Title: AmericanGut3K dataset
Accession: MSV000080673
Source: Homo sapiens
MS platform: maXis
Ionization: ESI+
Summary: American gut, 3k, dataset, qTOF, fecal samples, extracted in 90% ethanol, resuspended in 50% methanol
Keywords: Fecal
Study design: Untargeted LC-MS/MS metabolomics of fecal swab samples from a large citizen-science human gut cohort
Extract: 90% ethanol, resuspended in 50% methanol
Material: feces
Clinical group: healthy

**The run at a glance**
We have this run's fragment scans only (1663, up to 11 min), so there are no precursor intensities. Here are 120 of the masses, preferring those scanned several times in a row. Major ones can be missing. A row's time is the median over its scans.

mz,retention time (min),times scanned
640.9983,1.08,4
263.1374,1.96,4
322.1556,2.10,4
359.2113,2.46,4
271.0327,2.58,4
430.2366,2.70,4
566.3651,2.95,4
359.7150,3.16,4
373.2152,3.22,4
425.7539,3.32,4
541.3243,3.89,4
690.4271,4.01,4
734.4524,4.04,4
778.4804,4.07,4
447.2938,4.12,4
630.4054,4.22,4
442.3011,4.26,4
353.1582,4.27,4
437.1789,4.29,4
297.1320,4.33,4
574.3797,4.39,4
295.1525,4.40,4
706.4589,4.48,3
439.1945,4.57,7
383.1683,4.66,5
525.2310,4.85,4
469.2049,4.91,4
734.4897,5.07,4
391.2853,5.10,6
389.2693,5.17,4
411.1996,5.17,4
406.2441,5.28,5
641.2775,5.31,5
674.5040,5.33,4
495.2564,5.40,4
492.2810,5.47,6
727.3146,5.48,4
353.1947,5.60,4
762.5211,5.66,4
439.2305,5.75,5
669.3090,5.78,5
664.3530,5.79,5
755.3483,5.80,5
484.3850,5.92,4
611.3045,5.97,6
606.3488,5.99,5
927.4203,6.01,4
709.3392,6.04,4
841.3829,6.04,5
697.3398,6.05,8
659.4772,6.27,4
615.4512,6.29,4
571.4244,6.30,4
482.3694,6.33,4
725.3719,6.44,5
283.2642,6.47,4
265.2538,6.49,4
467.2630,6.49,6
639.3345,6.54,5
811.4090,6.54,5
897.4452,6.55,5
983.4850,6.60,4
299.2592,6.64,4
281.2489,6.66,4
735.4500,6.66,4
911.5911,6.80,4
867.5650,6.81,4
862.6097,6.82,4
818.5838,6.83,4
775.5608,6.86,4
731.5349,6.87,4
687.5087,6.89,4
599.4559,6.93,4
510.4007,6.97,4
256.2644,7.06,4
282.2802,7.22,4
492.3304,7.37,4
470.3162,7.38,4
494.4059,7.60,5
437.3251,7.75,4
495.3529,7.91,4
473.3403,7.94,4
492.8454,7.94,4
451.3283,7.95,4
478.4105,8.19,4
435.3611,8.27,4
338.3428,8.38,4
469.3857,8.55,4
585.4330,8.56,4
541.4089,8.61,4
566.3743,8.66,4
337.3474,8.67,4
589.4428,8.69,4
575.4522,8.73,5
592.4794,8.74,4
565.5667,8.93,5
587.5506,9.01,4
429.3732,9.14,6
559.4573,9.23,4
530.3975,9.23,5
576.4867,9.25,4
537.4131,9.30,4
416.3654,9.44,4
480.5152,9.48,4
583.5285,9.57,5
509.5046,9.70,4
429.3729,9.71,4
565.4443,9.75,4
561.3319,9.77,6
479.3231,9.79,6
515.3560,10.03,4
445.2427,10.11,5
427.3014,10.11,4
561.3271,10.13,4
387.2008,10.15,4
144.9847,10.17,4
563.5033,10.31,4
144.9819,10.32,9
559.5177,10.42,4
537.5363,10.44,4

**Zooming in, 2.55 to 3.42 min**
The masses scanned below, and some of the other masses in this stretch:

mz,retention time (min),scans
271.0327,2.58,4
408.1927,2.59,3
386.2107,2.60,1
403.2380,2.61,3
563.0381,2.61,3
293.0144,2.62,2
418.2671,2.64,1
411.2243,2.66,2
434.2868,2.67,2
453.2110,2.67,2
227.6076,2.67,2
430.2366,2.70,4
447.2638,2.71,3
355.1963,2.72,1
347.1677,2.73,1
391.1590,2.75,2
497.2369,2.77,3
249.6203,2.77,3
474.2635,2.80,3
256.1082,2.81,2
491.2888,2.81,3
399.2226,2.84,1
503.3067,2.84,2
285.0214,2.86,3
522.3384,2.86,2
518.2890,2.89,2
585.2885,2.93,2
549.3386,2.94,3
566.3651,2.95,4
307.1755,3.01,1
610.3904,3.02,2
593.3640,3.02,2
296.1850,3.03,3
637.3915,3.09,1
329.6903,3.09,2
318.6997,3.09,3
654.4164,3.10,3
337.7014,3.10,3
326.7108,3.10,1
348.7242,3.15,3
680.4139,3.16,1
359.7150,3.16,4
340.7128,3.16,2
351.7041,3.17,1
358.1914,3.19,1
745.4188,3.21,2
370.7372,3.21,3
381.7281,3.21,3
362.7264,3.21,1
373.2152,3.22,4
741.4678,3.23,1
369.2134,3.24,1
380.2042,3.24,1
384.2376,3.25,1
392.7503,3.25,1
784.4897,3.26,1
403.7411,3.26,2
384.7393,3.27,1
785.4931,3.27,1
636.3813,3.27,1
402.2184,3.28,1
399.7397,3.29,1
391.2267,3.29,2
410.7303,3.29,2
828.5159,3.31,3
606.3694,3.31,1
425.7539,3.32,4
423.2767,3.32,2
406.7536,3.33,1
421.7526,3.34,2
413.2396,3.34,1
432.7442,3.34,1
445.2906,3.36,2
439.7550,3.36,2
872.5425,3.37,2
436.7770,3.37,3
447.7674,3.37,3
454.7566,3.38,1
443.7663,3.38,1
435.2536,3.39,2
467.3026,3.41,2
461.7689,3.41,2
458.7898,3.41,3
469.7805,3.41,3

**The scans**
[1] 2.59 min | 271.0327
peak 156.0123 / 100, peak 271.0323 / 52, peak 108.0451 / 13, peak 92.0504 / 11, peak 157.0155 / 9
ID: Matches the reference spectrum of sulfamethizole. Formula C9H10N4O2S2, ion [M+H]+, structure Cc1nnc(NS(=O)(=O)c2ccc(N)cc2)s1. Regioisomers cannot be ruled out by MS2. Class: Benzenoids / Benzene and substituted derivatives.

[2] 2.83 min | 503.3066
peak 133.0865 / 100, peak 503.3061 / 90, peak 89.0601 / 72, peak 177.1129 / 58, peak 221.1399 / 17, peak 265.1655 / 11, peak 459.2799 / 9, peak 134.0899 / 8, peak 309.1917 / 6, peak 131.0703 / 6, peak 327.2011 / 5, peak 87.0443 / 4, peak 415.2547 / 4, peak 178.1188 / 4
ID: [M+H]+ of undecaethylene glycol (C22H46O12); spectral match. OCCOCCOCCOCCOCCOCCOCCOCCOCCOCCOCCO. Compound class: Organic oxygen compounds > Organooxygen compounds.

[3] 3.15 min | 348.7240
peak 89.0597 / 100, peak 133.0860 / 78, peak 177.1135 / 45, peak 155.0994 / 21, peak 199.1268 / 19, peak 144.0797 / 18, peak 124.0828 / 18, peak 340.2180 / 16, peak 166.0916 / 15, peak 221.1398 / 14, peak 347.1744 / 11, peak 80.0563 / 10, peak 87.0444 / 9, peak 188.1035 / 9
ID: Small ions: 144.0797 C10H10N+, 89.0597 C4H9O2+, 87.0444 C4H7O2+. Possible markers: 89.0597 (polyethylene glycol unit).

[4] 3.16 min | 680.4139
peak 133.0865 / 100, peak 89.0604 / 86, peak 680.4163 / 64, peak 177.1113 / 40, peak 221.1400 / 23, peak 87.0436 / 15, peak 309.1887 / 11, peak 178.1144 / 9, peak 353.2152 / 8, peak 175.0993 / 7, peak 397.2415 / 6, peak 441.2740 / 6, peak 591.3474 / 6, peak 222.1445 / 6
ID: Small ions: 89.0604 C4H9O2+, 87.0436 C4H7O2+. Possible markers: 89.0604 (polyethylene glycol unit).

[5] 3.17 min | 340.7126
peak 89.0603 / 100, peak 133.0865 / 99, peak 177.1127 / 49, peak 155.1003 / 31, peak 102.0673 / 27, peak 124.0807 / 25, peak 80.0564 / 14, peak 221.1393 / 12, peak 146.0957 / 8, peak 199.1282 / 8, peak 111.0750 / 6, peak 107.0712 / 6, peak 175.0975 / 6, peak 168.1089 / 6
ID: Small ions: 89.0603 C4H9O2+. Possible markers: 89.0603 (polyethylene glycol unit).

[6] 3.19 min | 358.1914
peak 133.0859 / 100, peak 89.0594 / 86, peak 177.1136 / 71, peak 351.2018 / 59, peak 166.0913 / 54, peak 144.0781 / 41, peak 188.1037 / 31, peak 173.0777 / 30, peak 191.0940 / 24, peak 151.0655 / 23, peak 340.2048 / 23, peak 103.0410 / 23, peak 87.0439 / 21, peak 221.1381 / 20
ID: Small ions: 89.0594 C4H9O2+, 87.0439 C4H7O2+. Possible markers: 89.0594 (polyethylene glycol unit).

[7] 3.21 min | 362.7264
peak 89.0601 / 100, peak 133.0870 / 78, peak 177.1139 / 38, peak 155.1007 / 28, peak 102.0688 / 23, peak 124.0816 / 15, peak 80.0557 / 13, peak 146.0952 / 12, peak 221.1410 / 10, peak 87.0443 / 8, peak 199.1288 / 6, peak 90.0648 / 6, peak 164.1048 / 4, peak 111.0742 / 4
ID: Small ions: 89.0601 C4H9O2+, 87.0443 C4H7O2+. Possible markers: 89.0601 (polyethylene glycol unit).

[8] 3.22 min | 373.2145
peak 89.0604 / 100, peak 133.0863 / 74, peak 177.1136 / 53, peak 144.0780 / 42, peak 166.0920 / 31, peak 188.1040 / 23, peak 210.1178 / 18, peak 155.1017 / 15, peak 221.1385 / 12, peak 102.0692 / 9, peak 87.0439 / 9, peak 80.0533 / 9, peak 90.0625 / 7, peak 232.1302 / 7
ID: Likely magnesium adduct ion: MgC11H33N4O8+.

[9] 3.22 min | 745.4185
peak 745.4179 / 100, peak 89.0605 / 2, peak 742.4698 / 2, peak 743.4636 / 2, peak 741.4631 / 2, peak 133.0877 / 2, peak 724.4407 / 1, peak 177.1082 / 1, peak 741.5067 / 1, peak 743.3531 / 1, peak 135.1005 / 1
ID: Ion formula probably C32H66NaO17+. A better scan would help confirm this.

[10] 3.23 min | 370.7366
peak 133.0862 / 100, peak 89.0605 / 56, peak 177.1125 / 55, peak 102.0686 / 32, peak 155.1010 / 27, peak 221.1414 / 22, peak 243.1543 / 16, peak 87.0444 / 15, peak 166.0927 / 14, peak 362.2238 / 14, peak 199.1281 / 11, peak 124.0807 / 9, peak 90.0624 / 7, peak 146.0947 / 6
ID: Small ions: 89.0605 C4H9O2+, 87.0444 C4H7O2+. Possible markers: 89.0605 (polyethylene glycol unit).

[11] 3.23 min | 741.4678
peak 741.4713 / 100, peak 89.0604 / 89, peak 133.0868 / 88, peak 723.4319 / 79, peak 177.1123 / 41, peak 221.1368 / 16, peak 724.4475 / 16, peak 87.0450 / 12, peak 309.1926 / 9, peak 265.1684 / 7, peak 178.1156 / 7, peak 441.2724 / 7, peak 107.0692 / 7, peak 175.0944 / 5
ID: Small ions: 107.0692 C4H11O3+, 89.0604 C4H9O2+. Possible markers: 89.0604 (polyethylene glycol unit).

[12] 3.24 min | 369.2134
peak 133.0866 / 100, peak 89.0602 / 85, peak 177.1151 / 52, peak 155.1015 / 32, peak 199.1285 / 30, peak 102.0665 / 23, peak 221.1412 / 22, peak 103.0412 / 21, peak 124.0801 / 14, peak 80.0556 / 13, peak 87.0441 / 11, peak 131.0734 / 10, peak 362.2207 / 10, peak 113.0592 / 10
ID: Likely magnesium adduct ion: MgC15H36NO5Cl+.

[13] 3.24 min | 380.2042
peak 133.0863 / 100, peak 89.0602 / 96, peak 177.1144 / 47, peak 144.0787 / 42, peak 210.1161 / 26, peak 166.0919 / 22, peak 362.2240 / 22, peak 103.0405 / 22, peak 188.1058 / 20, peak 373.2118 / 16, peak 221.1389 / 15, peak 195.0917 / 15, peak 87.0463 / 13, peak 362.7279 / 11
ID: Likely magnesium adduct ion: MgC17H30N3O5+.

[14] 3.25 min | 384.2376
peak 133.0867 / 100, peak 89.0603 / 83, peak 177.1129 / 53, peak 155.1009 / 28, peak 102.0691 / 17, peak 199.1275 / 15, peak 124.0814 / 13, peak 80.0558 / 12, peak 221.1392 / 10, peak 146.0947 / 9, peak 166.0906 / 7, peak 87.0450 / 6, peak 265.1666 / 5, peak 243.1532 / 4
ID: Ion formula probably C20H34NO6+. A better scan would help confirm this.

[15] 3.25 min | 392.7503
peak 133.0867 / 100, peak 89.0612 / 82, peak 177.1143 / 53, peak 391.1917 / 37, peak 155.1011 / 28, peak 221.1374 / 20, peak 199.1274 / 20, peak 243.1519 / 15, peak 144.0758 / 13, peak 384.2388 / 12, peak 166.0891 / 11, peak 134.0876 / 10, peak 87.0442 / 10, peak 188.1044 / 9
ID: Small ions: 144.0758 C5H10N3O2+, 87.0442 C4H7O2+.

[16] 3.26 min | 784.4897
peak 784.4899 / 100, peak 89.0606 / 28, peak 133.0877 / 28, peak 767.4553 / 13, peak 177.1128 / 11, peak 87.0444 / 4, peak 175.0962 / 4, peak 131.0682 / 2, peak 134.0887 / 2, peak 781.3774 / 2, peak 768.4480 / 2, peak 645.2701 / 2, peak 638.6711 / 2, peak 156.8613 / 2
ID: Ion formula probably C34H74NO18+. A better scan would help confirm this.

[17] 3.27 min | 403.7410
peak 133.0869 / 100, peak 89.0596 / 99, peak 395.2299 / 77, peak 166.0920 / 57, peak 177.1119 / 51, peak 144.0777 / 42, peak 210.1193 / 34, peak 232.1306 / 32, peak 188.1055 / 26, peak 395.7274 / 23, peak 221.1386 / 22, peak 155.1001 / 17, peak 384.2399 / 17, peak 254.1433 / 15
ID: Small ions: 89.0596 C4H9O2+. Possible markers: 89.0596 (polyethylene glycol unit).

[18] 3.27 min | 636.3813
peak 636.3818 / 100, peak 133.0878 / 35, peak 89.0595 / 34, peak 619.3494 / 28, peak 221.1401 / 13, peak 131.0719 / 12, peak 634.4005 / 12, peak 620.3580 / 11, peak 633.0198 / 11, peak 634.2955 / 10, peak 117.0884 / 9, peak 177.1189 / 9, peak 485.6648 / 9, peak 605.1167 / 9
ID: Ion formula probably C27H58NO15+. A better scan would help confirm this.

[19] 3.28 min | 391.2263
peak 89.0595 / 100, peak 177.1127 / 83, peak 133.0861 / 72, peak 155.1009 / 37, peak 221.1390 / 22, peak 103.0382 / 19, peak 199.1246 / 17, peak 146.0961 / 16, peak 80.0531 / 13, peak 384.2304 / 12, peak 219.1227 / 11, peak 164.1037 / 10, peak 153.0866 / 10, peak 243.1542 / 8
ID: Likely magnesium adduct ion: MgC14H36N2O7Na+.

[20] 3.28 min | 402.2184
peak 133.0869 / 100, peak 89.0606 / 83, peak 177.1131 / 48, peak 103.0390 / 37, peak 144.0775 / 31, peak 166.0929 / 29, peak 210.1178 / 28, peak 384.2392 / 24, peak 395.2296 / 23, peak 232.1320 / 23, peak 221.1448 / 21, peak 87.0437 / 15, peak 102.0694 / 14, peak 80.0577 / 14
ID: Small ions: 103.0390 C4H7O3+, 87.0437 C4H7O2+.

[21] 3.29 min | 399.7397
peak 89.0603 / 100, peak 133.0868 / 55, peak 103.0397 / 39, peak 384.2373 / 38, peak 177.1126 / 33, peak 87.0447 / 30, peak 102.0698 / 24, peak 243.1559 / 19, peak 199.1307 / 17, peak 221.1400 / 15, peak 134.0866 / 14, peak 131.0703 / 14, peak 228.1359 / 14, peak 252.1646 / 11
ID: Small ions: 131.0703 C6H11O3+, 103.0397 C4H7O3+, 89.0603 C4H9O2+, 87.0447 C4H7O2+. Possible markers: 89.0603 (polyethylene glycol unit).

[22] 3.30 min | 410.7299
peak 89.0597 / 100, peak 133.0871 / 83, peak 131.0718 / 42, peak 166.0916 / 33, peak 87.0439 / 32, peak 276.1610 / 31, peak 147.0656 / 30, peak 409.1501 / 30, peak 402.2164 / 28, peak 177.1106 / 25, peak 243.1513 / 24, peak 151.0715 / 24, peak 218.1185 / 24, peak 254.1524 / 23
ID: Small ions: 89.0597 C4H9O2+, 87.0439 C4H7O2+. Possible markers: 89.0597 (polyethylene glycol unit).

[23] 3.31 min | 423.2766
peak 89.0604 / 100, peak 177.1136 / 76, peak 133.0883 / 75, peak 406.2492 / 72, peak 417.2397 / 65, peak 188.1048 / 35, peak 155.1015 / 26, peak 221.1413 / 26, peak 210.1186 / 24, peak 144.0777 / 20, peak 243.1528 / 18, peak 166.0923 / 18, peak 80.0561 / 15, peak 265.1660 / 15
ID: Precursor loses NH3 to 406.2492. Small ions: 89.0604 C4H9O2+. Possible markers: 89.0604 (polyethylene glycol unit).

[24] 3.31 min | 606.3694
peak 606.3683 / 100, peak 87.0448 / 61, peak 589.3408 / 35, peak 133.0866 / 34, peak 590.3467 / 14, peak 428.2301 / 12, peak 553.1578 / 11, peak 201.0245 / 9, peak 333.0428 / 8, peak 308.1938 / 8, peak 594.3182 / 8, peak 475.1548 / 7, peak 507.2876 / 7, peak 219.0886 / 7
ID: Ion formula probably C26H56NO14+. A better scan would help confirm this.
Structure candidates, most likely first: NOCCOCCOCCOCCOCCOCCOCCOCCOCCOCCOCCOCCOCCO as [M+H]+ 0.17; COC(=O)CCOCCOCCOCCOCCOCCOCCOCCOCCOCCOCCOCCO as [M+NH4]+ 0.03; CC(=O)OCCOCCOCCOCCOCCOCCOCCOCCOCCOCCOCCOCCO as [M+NH4]+ (in silico) 0.03; not listed 0.77

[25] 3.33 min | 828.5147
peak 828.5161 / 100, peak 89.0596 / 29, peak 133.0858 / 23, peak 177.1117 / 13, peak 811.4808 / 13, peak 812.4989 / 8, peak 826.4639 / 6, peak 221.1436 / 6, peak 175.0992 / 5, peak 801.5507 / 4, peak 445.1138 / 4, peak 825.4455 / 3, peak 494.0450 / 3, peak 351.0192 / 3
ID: [M+NH4]+ of C36H74O19; best candidate, uncertain: OCCOCCOCCOCCOCCOCCOCCOCCOCCOCCOCCOCCOCCOCCOCCOCCOCCOCCO. A better scan would help confirm this.
Structure candidates for C36H74O19 [M+NH4]+, most likely first: OCCOCCOCCOCCOCCOCCOCCOCCOCCOCCOCCOCCOCCOCCOCCOCCOCCOCCO 0.66; not listed 0.34

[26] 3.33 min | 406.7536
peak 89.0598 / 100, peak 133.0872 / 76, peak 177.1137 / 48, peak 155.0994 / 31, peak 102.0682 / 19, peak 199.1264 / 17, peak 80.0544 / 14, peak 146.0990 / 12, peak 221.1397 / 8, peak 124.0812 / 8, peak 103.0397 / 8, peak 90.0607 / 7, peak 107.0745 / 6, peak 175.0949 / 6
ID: Small ions: 103.0397 C4H7O3+, 89.0598 C4H9O2+. Possible markers: 89.0598 (polyethylene glycol unit).

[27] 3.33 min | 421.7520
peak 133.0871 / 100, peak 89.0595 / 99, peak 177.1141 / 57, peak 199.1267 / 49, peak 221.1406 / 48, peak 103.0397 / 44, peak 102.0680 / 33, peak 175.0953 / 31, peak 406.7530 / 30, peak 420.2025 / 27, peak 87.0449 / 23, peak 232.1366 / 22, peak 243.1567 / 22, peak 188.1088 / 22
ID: Small ions: 103.0397 C4H7O3+, 89.0595 C4H9O2+, 87.0449 C4H7O2+. Possible markers: 89.0595 (polyethylene glycol unit).

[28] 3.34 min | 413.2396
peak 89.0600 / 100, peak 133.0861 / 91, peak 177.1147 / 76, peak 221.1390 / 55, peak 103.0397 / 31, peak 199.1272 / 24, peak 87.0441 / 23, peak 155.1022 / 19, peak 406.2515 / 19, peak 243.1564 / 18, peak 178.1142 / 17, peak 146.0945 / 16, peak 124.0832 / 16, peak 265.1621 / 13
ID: Likely magnesium adduct ion: MgC15H39N3O6S+.

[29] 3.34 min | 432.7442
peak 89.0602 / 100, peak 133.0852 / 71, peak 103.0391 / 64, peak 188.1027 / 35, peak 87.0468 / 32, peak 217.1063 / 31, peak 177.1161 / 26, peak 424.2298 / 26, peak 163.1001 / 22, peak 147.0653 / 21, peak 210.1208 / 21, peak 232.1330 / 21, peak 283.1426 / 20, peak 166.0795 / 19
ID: Small ions: 103.0391 C4H7O3+, 89.0602 C4H9O2+. Possible markers: 89.0602 (polyethylene glycol unit).

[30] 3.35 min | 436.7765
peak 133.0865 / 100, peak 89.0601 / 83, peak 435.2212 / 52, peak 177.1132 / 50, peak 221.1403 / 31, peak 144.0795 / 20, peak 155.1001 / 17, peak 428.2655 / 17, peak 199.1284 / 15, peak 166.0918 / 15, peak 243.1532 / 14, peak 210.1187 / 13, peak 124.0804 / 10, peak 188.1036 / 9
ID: Small ions: 89.0601 C4H9O2+. Possible markers: 89.0601 (polyethylene glycol unit).

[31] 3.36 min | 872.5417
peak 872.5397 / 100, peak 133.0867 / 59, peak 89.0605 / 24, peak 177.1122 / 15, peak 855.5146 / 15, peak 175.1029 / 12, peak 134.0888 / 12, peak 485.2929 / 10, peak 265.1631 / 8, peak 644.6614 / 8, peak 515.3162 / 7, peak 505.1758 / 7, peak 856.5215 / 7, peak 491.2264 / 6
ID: [M+NH4]+ of C38H78O20; best candidate, uncertain: OCCOCCOCCOCCOCCOCCOCCOCCOCCOCCOCCOCCOCCOCCOCCOCCOCCOCCOCCO. A better scan would help confirm this.
Structure candidates for C38H78O20 [M+NH4]+, most likely first: OCCOCCOCCOCCOCCOCCOCCOCCOCCOCCOCCOCCOCCOCCOCCOCCOCCOCCOCCO 0.66; not listed 0.34

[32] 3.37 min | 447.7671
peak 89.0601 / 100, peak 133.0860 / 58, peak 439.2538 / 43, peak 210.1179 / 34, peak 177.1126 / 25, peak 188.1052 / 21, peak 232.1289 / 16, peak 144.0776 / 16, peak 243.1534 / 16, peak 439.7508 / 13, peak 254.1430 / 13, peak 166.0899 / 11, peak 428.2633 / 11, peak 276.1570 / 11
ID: Small ions: 89.0601 C4H9O2+. Possible markers: 89.0601 (polyethylene glycol unit).

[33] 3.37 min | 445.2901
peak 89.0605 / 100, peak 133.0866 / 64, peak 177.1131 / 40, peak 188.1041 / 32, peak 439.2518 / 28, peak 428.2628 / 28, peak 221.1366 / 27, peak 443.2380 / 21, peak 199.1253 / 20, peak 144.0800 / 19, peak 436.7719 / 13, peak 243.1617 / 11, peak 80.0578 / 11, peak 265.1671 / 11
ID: Precursor loses NH3 to 428.2628. Small ions: 144.0800 C10H10N+, 89.0605 C4H9O2+. Possible markers: 89.0605 (polyethylene glycol unit).

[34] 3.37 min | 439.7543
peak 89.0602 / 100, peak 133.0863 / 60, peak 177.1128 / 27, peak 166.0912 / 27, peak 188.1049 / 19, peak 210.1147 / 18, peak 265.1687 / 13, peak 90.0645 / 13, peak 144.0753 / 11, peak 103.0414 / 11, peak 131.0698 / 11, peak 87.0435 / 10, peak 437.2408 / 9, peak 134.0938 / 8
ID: Small ions: 89.0602 C4H9O2+, 87.0435 C4H7O2+. Possible markers: 89.0602 (polyethylene glycol unit).

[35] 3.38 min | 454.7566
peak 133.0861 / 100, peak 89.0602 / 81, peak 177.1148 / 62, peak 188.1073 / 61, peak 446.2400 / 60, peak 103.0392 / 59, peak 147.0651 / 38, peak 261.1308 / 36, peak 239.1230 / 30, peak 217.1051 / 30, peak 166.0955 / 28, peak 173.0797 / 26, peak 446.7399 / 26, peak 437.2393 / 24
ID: Small ions: 103.0392 C4H7O3+, 89.0602 C4H9O2+. Possible markers: 89.0602 (polyethylene glycol unit).

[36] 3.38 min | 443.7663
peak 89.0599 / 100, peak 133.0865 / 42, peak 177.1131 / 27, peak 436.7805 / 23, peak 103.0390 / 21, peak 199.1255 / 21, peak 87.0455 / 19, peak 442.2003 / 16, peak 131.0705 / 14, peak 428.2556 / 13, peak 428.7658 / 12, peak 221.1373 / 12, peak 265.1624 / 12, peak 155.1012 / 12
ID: Small ions: 131.0705 C6H11O3+, 103.0390 C4H7O3+, 89.0599 C4H9O2+. Possible markers: 89.0599 (polyethylene glycol unit).

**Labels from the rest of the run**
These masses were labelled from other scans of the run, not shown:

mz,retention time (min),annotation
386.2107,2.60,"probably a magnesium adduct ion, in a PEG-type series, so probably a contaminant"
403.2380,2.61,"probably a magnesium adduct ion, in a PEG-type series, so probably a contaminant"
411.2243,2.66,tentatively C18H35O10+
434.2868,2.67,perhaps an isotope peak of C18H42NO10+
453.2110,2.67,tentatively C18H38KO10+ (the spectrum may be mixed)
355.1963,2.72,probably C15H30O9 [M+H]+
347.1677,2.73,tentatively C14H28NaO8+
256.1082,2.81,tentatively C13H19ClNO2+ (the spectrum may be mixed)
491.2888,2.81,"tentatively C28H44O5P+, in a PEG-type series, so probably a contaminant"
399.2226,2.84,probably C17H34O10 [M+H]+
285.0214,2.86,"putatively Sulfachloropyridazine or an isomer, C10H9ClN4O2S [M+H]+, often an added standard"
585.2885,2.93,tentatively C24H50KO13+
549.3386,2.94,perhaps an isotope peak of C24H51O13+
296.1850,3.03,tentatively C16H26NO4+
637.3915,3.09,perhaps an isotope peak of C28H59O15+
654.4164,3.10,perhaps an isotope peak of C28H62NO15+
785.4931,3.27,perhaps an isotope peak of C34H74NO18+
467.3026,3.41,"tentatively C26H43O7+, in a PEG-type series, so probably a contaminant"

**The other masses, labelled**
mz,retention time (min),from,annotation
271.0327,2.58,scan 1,"putatively sulfamethizole, C9H10N4O2S2 [M+H]+, often an added standard"
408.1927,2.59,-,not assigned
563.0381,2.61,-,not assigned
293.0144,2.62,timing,"probably [M+Na]+ of the molecule that gives 271.0327 (putatively sulfamethizole), often an added standard"
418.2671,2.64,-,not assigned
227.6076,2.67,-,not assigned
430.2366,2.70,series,"probably a PEG-type polymer or detergent, one of a series 44.026 Da apart in neutral mass"
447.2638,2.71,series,"probably a PEG-type polymer or detergent, one of a series 44.026 Da apart in neutral mass"
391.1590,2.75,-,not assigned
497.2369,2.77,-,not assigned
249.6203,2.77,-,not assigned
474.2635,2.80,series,"probably a PEG-type polymer or detergent, one of a series 44.026 Da apart in neutral mass"
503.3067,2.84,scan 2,"putatively undecaethylene glycol, C22H46O12 [M+H]+, usually a lab contaminant"
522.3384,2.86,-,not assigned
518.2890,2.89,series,"probably a PEG-type polymer or detergent, one of a series 44.026 Da apart in neutral mass"
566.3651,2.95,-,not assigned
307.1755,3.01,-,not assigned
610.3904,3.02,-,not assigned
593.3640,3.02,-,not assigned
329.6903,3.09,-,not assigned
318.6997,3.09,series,"probably a PEG-type polymer or detergent, one of a series 44.026 Da apart in neutral mass"
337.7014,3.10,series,"probably a PEG-type polymer or detergent, one of a series 44.026 Da apart in neutral mass"
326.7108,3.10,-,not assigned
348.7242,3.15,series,"probably a PEG-type polymer or detergent, one of a series 44.026 Da apart in neutral mass"
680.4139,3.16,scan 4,not assigned
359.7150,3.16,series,"probably a PEG-type polymer or detergent, one of a series 44.026 Da apart in neutral mass"
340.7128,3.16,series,"probably a PEG-type polymer or detergent, one of a series 44.026 Da apart in neutral mass"
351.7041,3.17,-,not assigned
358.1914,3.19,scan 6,not assigned
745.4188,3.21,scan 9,tentatively C32H66NaO17+
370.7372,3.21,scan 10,not assigned
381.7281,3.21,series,"probably a PEG-type polymer or detergent, one of a series 44.026 Da apart in neutral mass"
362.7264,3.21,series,"probably a PEG-type polymer or detergent, one of a series 44.026 Da apart in neutral mass"
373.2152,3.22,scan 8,probably a magnesium adduct ion
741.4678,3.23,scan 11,not assigned
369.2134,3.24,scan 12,"probably a magnesium adduct ion, in a PEG-type series, so probably a contaminant"
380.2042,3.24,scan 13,probably a magnesium adduct ion
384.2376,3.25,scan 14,tentatively C20H34NO6+
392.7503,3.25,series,"probably a PEG-type polymer or detergent, one of a series 44.026 Da apart in neutral mass"
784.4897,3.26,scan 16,tentatively C34H74NO18+
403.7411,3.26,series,"probably a PEG-type polymer or detergent, one of a series 44.026 Da apart in neutral mass"
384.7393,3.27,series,"probably a PEG-type polymer or detergent, one of a series 44.026 Da apart in neutral mass"
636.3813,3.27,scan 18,tentatively C27H58NO15+
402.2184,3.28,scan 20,not assigned
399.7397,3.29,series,"probably a PEG-type polymer or detergent, one of a series 44.026 Da apart in neutral mass"
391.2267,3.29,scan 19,"probably a magnesium adduct ion, in a PEG-type series, so probably a contaminant"
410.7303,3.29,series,"probably a PEG-type polymer or detergent, one of a series 44.026 Da apart in neutral mass"
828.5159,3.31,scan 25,"tentatively OCCOCCOCCOCCOCCOCCOCCOCCOCCOCCOCCOCCOCCOCCOCCOCCOCCOCCO, C36H74O19 [M+NH4]+, usually a lab contaminant"
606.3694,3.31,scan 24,tentatively C26H56NO14+
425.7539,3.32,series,"probably a PEG-type polymer or detergent, one of a series 44.026 Da apart in neutral mass"
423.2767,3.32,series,"probably a PEG-type polymer or detergent, one of a series 44.026 Da apart in neutral mass"
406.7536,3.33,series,"probably a PEG-type polymer or detergent, one of a series 44.026 Da apart in neutral mass"
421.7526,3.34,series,"probably a PEG-type polymer or detergent, one of a series 44.026 Da apart in neutral mass"
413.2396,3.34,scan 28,"probably a magnesium adduct ion, in a PEG-type series, so probably a contaminant"
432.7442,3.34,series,"probably a PEG-type polymer or detergent, one of a series 44.026 Da apart in neutral mass"
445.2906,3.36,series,"probably a PEG-type polymer or detergent, one of a series 44.026 Da apart in neutral mass"
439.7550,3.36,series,"probably a PEG-type polymer or detergent, one of a series 44.026 Da apart in neutral mass"
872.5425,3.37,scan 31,"tentatively OCCOCCOCCOCCOCCOCCOCCOCCOCCOCCOCCOCCOCCOCCOCCOCCOCCOCCOCCO, C38H78O20 [M+NH4]+, usually a lab contaminant"
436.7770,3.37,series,"probably a PEG-type polymer or detergent, one of a series 44.026 Da apart in neutral mass"
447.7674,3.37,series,"probably a PEG-type polymer or detergent, one of a series 44.026 Da apart in neutral mass"
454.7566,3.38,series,"probably a PEG-type polymer or detergent, one of a series 44.026 Da apart in neutral mass"
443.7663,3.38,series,"probably a PEG-type polymer or detergent, one of a series 44.026 Da apart in neutral mass"
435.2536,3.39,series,"probably a PEG-type polymer or detergent, one of a series 44.026 Da apart in neutral mass"
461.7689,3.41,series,"probably a PEG-type polymer or detergent, one of a series 44.026 Da apart in neutral mass"
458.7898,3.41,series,"probably a PEG-type polymer or detergent, one of a series 44.026 Da apart in neutral mass"
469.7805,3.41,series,"probably a PEG-type polymer or detergent, one of a series 44.026 Da apart in neutral mass"

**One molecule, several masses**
- At 2.58 min, 2 masses probably come from one molecule, putatively sulfamethizole (C9H10N4O2S2), often an added standard: 271.0327 [M+H]+ and 293.0144 [M+Na]+.